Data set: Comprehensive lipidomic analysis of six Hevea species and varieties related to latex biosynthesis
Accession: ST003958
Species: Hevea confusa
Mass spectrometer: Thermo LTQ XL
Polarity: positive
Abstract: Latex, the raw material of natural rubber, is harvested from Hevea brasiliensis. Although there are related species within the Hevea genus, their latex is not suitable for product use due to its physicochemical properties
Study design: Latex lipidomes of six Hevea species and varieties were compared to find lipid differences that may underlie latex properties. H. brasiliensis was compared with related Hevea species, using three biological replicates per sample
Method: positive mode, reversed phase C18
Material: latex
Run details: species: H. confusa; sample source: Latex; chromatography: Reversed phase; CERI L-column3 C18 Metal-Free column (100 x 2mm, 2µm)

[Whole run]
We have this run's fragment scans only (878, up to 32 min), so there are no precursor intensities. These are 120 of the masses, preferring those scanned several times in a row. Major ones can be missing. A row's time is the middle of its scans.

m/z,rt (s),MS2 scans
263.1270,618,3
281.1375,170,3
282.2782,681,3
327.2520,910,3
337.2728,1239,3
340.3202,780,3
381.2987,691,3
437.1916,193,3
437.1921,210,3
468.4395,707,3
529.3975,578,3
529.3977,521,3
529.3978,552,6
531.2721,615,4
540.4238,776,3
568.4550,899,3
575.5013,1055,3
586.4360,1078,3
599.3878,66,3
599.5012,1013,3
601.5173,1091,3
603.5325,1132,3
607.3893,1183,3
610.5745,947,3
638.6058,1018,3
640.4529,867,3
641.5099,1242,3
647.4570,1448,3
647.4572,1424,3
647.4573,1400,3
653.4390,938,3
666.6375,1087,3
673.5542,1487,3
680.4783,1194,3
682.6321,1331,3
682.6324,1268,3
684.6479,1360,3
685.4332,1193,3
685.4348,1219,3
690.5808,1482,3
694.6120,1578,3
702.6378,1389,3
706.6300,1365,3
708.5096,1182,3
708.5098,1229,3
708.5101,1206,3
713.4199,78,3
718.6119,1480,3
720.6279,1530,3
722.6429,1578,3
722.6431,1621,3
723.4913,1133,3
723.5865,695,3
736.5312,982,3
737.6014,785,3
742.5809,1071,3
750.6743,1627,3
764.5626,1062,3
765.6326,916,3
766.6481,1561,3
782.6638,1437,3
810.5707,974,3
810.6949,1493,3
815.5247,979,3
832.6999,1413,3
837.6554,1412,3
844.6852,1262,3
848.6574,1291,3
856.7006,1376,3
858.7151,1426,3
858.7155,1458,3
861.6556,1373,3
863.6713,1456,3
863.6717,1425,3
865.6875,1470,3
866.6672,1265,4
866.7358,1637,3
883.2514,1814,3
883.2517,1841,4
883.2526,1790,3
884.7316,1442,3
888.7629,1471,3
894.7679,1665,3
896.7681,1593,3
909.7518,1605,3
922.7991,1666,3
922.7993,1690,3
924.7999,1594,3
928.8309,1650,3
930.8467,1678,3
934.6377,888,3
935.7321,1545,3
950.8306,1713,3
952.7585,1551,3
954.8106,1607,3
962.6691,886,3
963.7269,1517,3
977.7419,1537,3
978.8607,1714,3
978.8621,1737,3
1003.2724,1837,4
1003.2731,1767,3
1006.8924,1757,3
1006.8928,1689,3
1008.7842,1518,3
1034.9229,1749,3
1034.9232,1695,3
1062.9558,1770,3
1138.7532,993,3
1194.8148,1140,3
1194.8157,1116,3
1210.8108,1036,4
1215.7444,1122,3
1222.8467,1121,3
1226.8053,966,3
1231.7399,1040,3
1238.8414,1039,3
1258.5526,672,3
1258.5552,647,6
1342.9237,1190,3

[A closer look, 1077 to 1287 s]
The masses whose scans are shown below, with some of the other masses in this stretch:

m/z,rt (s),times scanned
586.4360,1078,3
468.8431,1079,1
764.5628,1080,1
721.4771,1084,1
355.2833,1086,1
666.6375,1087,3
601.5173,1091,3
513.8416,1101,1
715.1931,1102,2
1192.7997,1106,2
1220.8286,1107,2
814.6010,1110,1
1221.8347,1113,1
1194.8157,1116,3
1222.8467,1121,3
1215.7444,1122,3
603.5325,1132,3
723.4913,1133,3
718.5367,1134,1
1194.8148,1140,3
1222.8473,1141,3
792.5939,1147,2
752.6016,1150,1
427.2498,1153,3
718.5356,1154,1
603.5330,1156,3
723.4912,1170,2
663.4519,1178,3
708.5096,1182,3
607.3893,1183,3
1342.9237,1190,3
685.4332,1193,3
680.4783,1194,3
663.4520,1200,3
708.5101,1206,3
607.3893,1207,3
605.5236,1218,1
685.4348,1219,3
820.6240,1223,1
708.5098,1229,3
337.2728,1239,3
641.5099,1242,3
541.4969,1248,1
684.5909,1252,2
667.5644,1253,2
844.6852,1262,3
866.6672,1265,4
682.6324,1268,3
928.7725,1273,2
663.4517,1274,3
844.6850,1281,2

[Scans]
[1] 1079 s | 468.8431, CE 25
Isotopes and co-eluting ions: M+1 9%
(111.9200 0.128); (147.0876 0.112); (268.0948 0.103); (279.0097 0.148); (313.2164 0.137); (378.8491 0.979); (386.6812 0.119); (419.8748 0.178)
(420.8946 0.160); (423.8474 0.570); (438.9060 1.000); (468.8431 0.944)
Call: Likely inorganic or metal-containing ion.

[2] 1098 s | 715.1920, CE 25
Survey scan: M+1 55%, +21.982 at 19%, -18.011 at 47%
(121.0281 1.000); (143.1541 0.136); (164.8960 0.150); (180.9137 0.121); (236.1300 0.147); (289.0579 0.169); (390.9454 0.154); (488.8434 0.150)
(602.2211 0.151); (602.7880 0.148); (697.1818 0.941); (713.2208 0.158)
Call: Best formula C29H33ClF2N6O11 as [M+H]+; not identified further.
Peak formulas, by exact mass: 143.1541 = C8H19N2+; 602.2211 = C28H33FN5O9+ (CHClFNO2 lost); 697.1818 = C29H32ClF2N6O10+ (H2O lost)

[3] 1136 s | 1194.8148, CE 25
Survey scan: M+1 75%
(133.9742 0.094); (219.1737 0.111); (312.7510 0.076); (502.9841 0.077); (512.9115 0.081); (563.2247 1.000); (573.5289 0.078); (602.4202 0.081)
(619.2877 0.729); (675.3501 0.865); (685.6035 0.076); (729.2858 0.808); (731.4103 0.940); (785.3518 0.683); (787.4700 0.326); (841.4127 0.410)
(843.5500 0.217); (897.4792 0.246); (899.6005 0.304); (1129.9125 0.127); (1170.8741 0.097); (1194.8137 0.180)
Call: Tentative composition C73H112NO12+.
Peak formulas, by exact mass: 219.1737 = C15H23O+; 675.3501 = C40H51O9+; 729.2858 = C41H45O12+; 731.4103 = C44H59O9+; 841.4127 = C49H61O12+; 843.5500 = C56H75O6+; 899.6005 = C56H83O9+; 1194.8137 = precursor

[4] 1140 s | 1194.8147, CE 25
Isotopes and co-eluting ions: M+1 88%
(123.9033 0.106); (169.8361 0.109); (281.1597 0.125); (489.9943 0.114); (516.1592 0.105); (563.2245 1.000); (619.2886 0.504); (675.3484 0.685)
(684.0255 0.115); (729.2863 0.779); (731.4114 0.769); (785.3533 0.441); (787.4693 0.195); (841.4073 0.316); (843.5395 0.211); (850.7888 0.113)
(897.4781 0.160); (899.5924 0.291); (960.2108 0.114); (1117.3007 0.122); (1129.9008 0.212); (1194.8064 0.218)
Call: Tentative composition C73H112NO12+.

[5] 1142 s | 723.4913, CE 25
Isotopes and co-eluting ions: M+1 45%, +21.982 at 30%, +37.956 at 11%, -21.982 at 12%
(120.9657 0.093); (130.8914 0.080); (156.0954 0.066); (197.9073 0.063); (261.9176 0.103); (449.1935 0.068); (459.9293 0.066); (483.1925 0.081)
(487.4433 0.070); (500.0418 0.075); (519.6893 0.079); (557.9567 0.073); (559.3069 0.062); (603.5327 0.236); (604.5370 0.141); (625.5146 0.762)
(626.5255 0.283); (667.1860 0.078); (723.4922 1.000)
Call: Probably PA 36:2, C39H73O8P, as [M+Na]+.

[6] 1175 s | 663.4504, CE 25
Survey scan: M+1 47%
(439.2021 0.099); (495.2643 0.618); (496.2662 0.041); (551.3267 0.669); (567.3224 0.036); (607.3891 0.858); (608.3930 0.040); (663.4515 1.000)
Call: Likely Tris(2,4-di-tert-butylphenyl)phosphate, CC(C)(C)c1ccc(OP(=O)(Oc2ccc(C(C)(C)C)cc2C(C)(C)C)Oc2ccc(C(C)(C)C)cc2C(C)(C)C)c(C(C)(C)C)c1 or a close isomer (C42H63O4P, [M+H]+). Class: Organic phosphoric acids and derivatives.
Peak formulas, by exact mass: 439.2021 = C26H32O4P+; 495.2643 = C30H40O4P+ (C12H24 lost); 551.3267 = C34H48O4P+ (C8H16 lost); 607.3891 = C38H56O4P+ (C4H8 lost); 663.4515 = precursor
Ranked candidates for C42H63O4P [M+H]+: Tris(2,4-di-tert-butylphenyl)phosphate, CC(C)(C)c1ccc(OP(=O)(Oc2ccc(C(C)(C)C)cc2C(C)(C)C)Oc2ccc(C(C)(C)C)cc2C(C)(C)C)c(C(C)(C)C)c1, p=40%; none of these, p=60%

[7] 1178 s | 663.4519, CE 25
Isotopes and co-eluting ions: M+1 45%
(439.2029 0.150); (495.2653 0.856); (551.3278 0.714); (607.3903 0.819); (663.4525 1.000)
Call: The ion is C42H64O4P+.

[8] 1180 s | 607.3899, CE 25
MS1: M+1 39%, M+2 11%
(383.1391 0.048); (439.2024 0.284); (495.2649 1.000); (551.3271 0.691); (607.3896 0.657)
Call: Ion C38H56O4P+, likely [M+H]+ of C38H55O4P; structure open.
Peak formulas, by exact mass: 383.1391 = C22H24O4P+; 439.2024 = C26H32O4P+ (C12H24 lost); 495.2649 = C30H40O4P+ (C8H16 lost); 551.3271 = C34H48O4P+ (C4H8 lost); 607.3896 = precursor
Ranked candidates for C38H55O4P [M+H]+: CC(C)(C)c1ccc(OP(=O)(Oc2ccc(C(C)(C)C)cc2C(C)(C)C)Oc2ccc(C(C)(C)C)cc2C(C)(C)C)cc1 (in silico), p=16%; (2-tert-butylphenyl) bis(2,4-ditert-butylphenyl) phosphate, CC(C)(C)c1ccc(OP(=O)(Oc2ccccc2C(C)(C)C)Oc2ccc(C(C)(C)C)cc2C(C)(C)C)c(C(C)(C)C)c1, p=4%; none of these, p=80%

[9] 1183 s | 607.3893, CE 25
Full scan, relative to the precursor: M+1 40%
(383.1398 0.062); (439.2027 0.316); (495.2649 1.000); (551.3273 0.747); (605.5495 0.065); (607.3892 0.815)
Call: Ion C38H56O4P+, likely [M+H]+ of C38H55O4P; structure open. Class: Organic phosphoric acids and derivatives.
Peak formulas, by exact mass: 383.1398 = C22H24O4P+; 495.2649 = C30H40O4P+ (C8H16 lost); 551.3273 = C34H48O4P+ (C4H8 lost); 607.3892 = precursor
Ranked candidates for C38H55O4P [M+H]+: CC(C)(C)c1ccc(OP(=O)(Oc2ccc(C(C)(C)C)cc2C(C)(C)C)Oc2ccc(C(C)(C)C)cc2C(C)(C)C)cc1 (in silico), p=16%; (2-tert-butylphenyl) bis(2,4-ditert-butylphenyl) phosphate, CC(C)(C)c1ccc(OP(=O)(Oc2ccccc2C(C)(C)C)Oc2ccc(C(C)(C)C)cc2C(C)(C)C)c(C(C)(C)C)c1, p=4%; none of these, p=80%

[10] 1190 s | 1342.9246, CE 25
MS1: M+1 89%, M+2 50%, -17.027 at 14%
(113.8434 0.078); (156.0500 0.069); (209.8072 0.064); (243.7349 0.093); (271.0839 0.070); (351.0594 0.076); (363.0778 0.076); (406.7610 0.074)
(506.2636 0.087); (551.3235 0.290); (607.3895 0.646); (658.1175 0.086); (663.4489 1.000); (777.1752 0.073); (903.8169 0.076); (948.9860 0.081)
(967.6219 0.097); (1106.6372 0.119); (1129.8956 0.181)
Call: Tentative composition C84H130NO8P2+. Another ion of the same compound would help confirm this. Much of the strong signal is not assigned to this ion.

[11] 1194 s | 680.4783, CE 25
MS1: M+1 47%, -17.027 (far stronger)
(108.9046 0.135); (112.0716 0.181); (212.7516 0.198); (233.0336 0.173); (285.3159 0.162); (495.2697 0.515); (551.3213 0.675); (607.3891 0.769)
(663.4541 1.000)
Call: Tentative composition C42H67NO4P+. A better scan would help confirm this.

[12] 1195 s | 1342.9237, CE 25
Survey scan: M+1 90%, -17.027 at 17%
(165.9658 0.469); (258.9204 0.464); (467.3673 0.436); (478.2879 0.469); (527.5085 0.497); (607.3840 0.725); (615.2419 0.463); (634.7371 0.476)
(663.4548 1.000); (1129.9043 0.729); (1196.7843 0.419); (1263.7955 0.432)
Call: Tentative composition C84H130NO8P2+. Another ion of the same compound would help confirm this. Much of the strong signal is not assigned to this ion.

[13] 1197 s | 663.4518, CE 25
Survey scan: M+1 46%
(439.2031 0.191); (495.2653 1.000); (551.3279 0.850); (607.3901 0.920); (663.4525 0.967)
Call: The ion is C42H64O4P+.

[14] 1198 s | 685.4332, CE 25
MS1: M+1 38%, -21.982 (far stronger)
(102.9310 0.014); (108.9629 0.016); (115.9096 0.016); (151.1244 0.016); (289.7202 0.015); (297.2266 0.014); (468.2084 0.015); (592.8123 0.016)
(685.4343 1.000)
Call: The ion is C42H63NaO4P+. Another ion of the same compound would help confirm this.

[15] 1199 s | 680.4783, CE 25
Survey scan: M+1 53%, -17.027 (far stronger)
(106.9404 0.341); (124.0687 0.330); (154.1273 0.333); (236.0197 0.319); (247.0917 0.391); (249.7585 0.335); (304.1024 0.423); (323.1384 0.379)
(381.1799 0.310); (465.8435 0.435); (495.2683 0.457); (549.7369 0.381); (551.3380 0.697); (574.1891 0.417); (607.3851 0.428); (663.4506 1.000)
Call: Likely Tris(2,4-di-tert-butylphenyl)phosphate, CC(C)(C)c1ccc(OP(=O)(Oc2ccc(C(C)(C)C)cc2C(C)(C)C)Oc2ccc(C(C)(C)C)cc2C(C)(C)C)c(C(C)(C)C)c1 (C42H63O4P, [M+NH4]+). Much of the strong signal is not assigned to this ion.

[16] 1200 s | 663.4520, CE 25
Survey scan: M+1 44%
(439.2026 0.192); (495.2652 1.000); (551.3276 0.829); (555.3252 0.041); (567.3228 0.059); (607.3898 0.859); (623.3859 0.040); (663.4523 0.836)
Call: Likely Tris(2,4-di-tert-butylphenyl)phosphate, CC(C)(C)c1ccc(OP(=O)(Oc2ccc(C(C)(C)C)cc2C(C)(C)C)Oc2ccc(C(C)(C)C)cc2C(C)(C)C)c(C(C)(C)C)c1 (C42H63O4P, [M+H]+).

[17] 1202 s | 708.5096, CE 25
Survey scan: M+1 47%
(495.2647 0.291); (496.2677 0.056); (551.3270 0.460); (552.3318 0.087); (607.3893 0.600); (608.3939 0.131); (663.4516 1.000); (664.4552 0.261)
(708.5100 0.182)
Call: Candidate ion formulas, none certain: C44H71NO4P+ 0.29.

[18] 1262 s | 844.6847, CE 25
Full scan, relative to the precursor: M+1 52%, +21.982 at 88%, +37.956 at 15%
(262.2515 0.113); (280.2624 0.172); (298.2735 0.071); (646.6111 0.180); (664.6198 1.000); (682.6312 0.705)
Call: Ion C48H94NO10+, likely [M+H]+ of C48H93NO10; structure open.
Peak formulas, by exact mass: 262.2515 = C18H32N+; 280.2624 = C18H34NO+; 298.2735 = C18H36NO2+; 646.6111 = C42H80NO3+ (C6H14O7 lost); 664.6198 = C42H82NO4+ (C6H12O6 lost); 682.6312 = C42H84NO5+ (C6H10O5 lost)

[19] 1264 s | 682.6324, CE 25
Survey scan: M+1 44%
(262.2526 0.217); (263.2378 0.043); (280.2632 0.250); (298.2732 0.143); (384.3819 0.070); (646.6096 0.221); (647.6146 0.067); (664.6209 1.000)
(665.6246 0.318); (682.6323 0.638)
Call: Ion C42H84NO5+, likely [M+H]+ of C42H83NO5; structure open. Class: Sphingolipids.
Peak formulas, by exact mass: 262.2526 = C18H32N+; 298.2732 = C18H36NO2+; 384.3819 = C24H50NO2+; 646.6096 = C42H80NO3+ (2 H2O lost); 664.6209 = C42H82NO4+ (H2O lost); 682.6323 = precursor

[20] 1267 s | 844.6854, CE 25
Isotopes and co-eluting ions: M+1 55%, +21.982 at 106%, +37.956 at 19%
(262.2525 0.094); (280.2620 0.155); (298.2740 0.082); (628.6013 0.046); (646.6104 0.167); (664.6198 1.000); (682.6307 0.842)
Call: Ion C48H94NO10+, likely [M+H]+ of C48H93NO10; structure open. Class: Sphingolipids.
Peak formulas, by exact mass: 262.2525 = C18H32N+; 280.2620 = C18H34NO+; 646.6104 = C42H80NO3+ (C6H14O7 lost); 664.6198 = C42H82NO4+ (C6H12O6 lost); 682.6307 = C42H84NO5+ (C6H10O5 lost)

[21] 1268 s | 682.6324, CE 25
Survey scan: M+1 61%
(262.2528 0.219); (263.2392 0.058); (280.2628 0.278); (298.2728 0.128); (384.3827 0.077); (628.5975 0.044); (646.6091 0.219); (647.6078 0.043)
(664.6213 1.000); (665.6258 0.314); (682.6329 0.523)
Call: Ion C42H84NO5+, likely [M+H]+ of C42H83NO5; structure open. Class: Sphingolipids.
Peak formulas, by exact mass: 280.2628 = C18H34NO+; 298.2728 = C18H36NO2+; 384.3827 = C24H50NO2+; 646.6091 = C42H80NO3+ (2 H2O lost); 664.6213 = C42H82NO4+ (H2O lost); 682.6329 = precursor

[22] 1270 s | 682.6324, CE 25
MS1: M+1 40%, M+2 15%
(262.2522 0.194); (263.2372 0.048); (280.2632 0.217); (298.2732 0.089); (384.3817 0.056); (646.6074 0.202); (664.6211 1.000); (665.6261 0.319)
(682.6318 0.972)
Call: Ion C42H84NO5+, likely [M+H]+ of C42H83NO5; structure open. Class: Sphingolipids.
Peak formulas, by exact mass: 262.2522 = C18H32N+; 298.2732 = C18H36NO2+; 384.3817 = C24H50NO2+; 664.6211 = C42H82NO4+ (H2O lost); 682.6318 = precursor

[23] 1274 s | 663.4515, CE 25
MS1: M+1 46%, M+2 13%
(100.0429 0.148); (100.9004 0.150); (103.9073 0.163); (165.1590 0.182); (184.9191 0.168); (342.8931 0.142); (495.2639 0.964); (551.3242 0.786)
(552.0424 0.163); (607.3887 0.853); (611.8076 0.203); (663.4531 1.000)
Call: Tentatively Tris(2,4-di-tert-butylphenyl)phosphate, CC(C)(C)c1ccc(OP(=O)(Oc2ccc(C(C)(C)C)cc2C(C)(C)C)Oc2ccc(C(C)(C)C)cc2C(C)(C)C)c(C(C)(C)C)c1 (C42H63O4P, [M+H]+). Class: Organic phosphoric acids and derivatives.
Peak formulas, by exact mass: 495.2639 = C30H40O4P+ (C12H24 lost); 551.3242 = C34H48O4P+ (C8H16 lost); 607.3887 = C38H56O4P+ (C4H8 lost); 663.4531 = precursor
Ranked candidates for C42H63O4P [M+H]+: Tris(2,4-di-tert-butylphenyl)phosphate, CC(C)(C)c1ccc(OP(=O)(Oc2ccc(C(C)(C)C)cc2C(C)(C)C)Oc2ccc(C(C)(C)C)cc2C(C)(C)C)c(C(C)(C)C)c1, p=68%; none of these, p=32%

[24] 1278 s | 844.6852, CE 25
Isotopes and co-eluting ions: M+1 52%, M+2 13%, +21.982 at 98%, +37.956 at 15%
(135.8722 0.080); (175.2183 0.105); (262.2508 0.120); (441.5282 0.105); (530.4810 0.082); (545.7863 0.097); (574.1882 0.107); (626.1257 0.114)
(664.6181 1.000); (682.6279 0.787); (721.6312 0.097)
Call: The ion is C48H94NO10+.

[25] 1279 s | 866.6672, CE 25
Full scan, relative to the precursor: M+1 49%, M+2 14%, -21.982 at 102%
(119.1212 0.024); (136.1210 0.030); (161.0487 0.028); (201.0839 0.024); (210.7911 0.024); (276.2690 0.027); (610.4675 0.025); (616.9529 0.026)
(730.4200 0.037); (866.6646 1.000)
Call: This mass peaks at the same time as that of scan 18, and the two masses fit one molecule, C48H93NO10, as [M+H]+ there and [M+Na]+ here. That would make the ion C48H93NNaO10+.

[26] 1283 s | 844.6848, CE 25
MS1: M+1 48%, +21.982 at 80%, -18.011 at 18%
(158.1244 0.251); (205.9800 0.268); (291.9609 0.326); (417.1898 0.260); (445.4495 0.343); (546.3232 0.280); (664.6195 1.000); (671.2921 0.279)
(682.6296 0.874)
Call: Ion C48H94NO10+, likely [M+H]+ of C48H93NO10; structure open.

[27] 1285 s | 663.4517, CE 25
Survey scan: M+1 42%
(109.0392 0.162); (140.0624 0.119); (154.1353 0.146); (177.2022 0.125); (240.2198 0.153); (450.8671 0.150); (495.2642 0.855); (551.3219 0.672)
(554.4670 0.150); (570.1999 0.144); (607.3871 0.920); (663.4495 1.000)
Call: The ion is C42H64O4P+. A better scan would help confirm this.
Peak formulas, by exact mass: 495.2642 = C30H40O4P+ (C12H24 lost); 607.3871 = C38H56O4P+ (C4H8 lost); 663.4495 = precursor
Ranked candidates for C42H63O4P [M+H]+: Tris(2,4-di-tert-butylphenyl)phosphate, CC(C)(C)c1ccc(OP(=O)(Oc2ccc(C(C)(C)C)cc2C(C)(C)C)Oc2ccc(C(C)(C)C)cc2C(C)(C)C)c(C(C)(C)C)c1, p=35%; none of these, p=65%

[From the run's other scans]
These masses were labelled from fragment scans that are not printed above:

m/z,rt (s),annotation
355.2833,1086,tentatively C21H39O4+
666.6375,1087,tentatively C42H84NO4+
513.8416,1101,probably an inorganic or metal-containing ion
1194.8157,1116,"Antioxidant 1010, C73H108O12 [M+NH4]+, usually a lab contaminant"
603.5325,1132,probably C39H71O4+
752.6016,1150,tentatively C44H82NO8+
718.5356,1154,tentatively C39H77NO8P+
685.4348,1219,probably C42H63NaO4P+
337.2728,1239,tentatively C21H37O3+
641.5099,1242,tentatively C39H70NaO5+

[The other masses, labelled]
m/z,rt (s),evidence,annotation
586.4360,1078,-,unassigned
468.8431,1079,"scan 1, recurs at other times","probably an inorganic or metal-containing ion (perhaps background, or a peak's tail)"
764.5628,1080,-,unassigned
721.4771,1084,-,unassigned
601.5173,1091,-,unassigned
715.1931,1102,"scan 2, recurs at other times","probably C29H33ClF2N6O11 [M+H]+ (perhaps background, or a peak's tail)"
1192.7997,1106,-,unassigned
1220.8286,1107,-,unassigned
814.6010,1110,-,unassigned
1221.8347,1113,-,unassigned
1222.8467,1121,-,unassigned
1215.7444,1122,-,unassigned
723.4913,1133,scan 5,"likely PA 36:2, C39H73O8P [M+Na]+"
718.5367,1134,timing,probably [M+NH4]+ of the molecule that gives 723.4913 (likely PA 36:2)
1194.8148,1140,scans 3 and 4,tentatively C73H112NO12+
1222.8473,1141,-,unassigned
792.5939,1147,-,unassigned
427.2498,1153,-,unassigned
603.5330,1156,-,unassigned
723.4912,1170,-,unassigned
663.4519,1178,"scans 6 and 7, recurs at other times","likely Tris(2,4-di-tert-butylphenyl)phosphate or an isomer, C42H63O4P [M+H]+, usually a lab contaminant (perhaps background, or a peak's tail)"
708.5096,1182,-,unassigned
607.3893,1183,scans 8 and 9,probably C38H55O4P [M+H]+
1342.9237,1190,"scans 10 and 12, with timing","probably [2M+NH4]+ of the molecule that gives 680.4783 (likely Tris(2,4-di-tert-butylphenyl)phosphate), usually a lab contaminant"
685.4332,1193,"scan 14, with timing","probably [M+Na]+ of the molecule that gives 680.4783 (likely Tris(2,4-di-tert-butylphenyl)phosphate), usually a lab contaminant"
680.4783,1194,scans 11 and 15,"likely Tris(2,4-di-tert-butylphenyl)phosphate, C42H63O4P [M+NH4]+ (the spectrum may be mixed), usually a lab contaminant"
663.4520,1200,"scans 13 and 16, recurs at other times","likely Tris(2,4-di-tert-butylphenyl)phosphate, C42H63O4P [M+H]+, usually a lab contaminant (perhaps background, or a peak's tail)"
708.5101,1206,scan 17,unassigned
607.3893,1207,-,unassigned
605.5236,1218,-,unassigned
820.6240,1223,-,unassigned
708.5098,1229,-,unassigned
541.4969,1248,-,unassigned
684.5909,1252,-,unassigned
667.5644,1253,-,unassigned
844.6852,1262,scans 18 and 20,probably C48H93NO10 [M+H]+
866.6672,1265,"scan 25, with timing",probably [M+Na]+ of the molecule that gives 844.6852 (C48H93NO10)
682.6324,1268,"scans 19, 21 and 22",probably C42H83NO5 [M+H]+
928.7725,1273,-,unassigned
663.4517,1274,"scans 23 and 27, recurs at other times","tentatively Tris(2,4-di-tert-butylphenyl)phosphate, C42H63O4P [M+H]+, usually a lab contaminant (perhaps background, or a peak's tail)"
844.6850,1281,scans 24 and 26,probably C48H93NO10 [M+H]+

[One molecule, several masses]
- At 1133 s, 2 masses probably come from one molecule, likely PA 36:2 (C39H73O8P): 723.4913 [M+Na]+ and 718.5367 [M+NH4]+.
- At 1194 s, 3 masses probably come from one molecule, likely Tris(2,4-di-tert-butylphenyl)phosphate (C42H63O4P), usually a lab contaminant: 680.4783 [M+NH4]+, 685.4332 [M+Na]+ and 1342.9237 [2M+NH4]+.
- At 1262 s, 2 masses probably come from one molecule, C48H93NO10: 844.6852 [M+H]+ and 866.6672 [M+Na]+.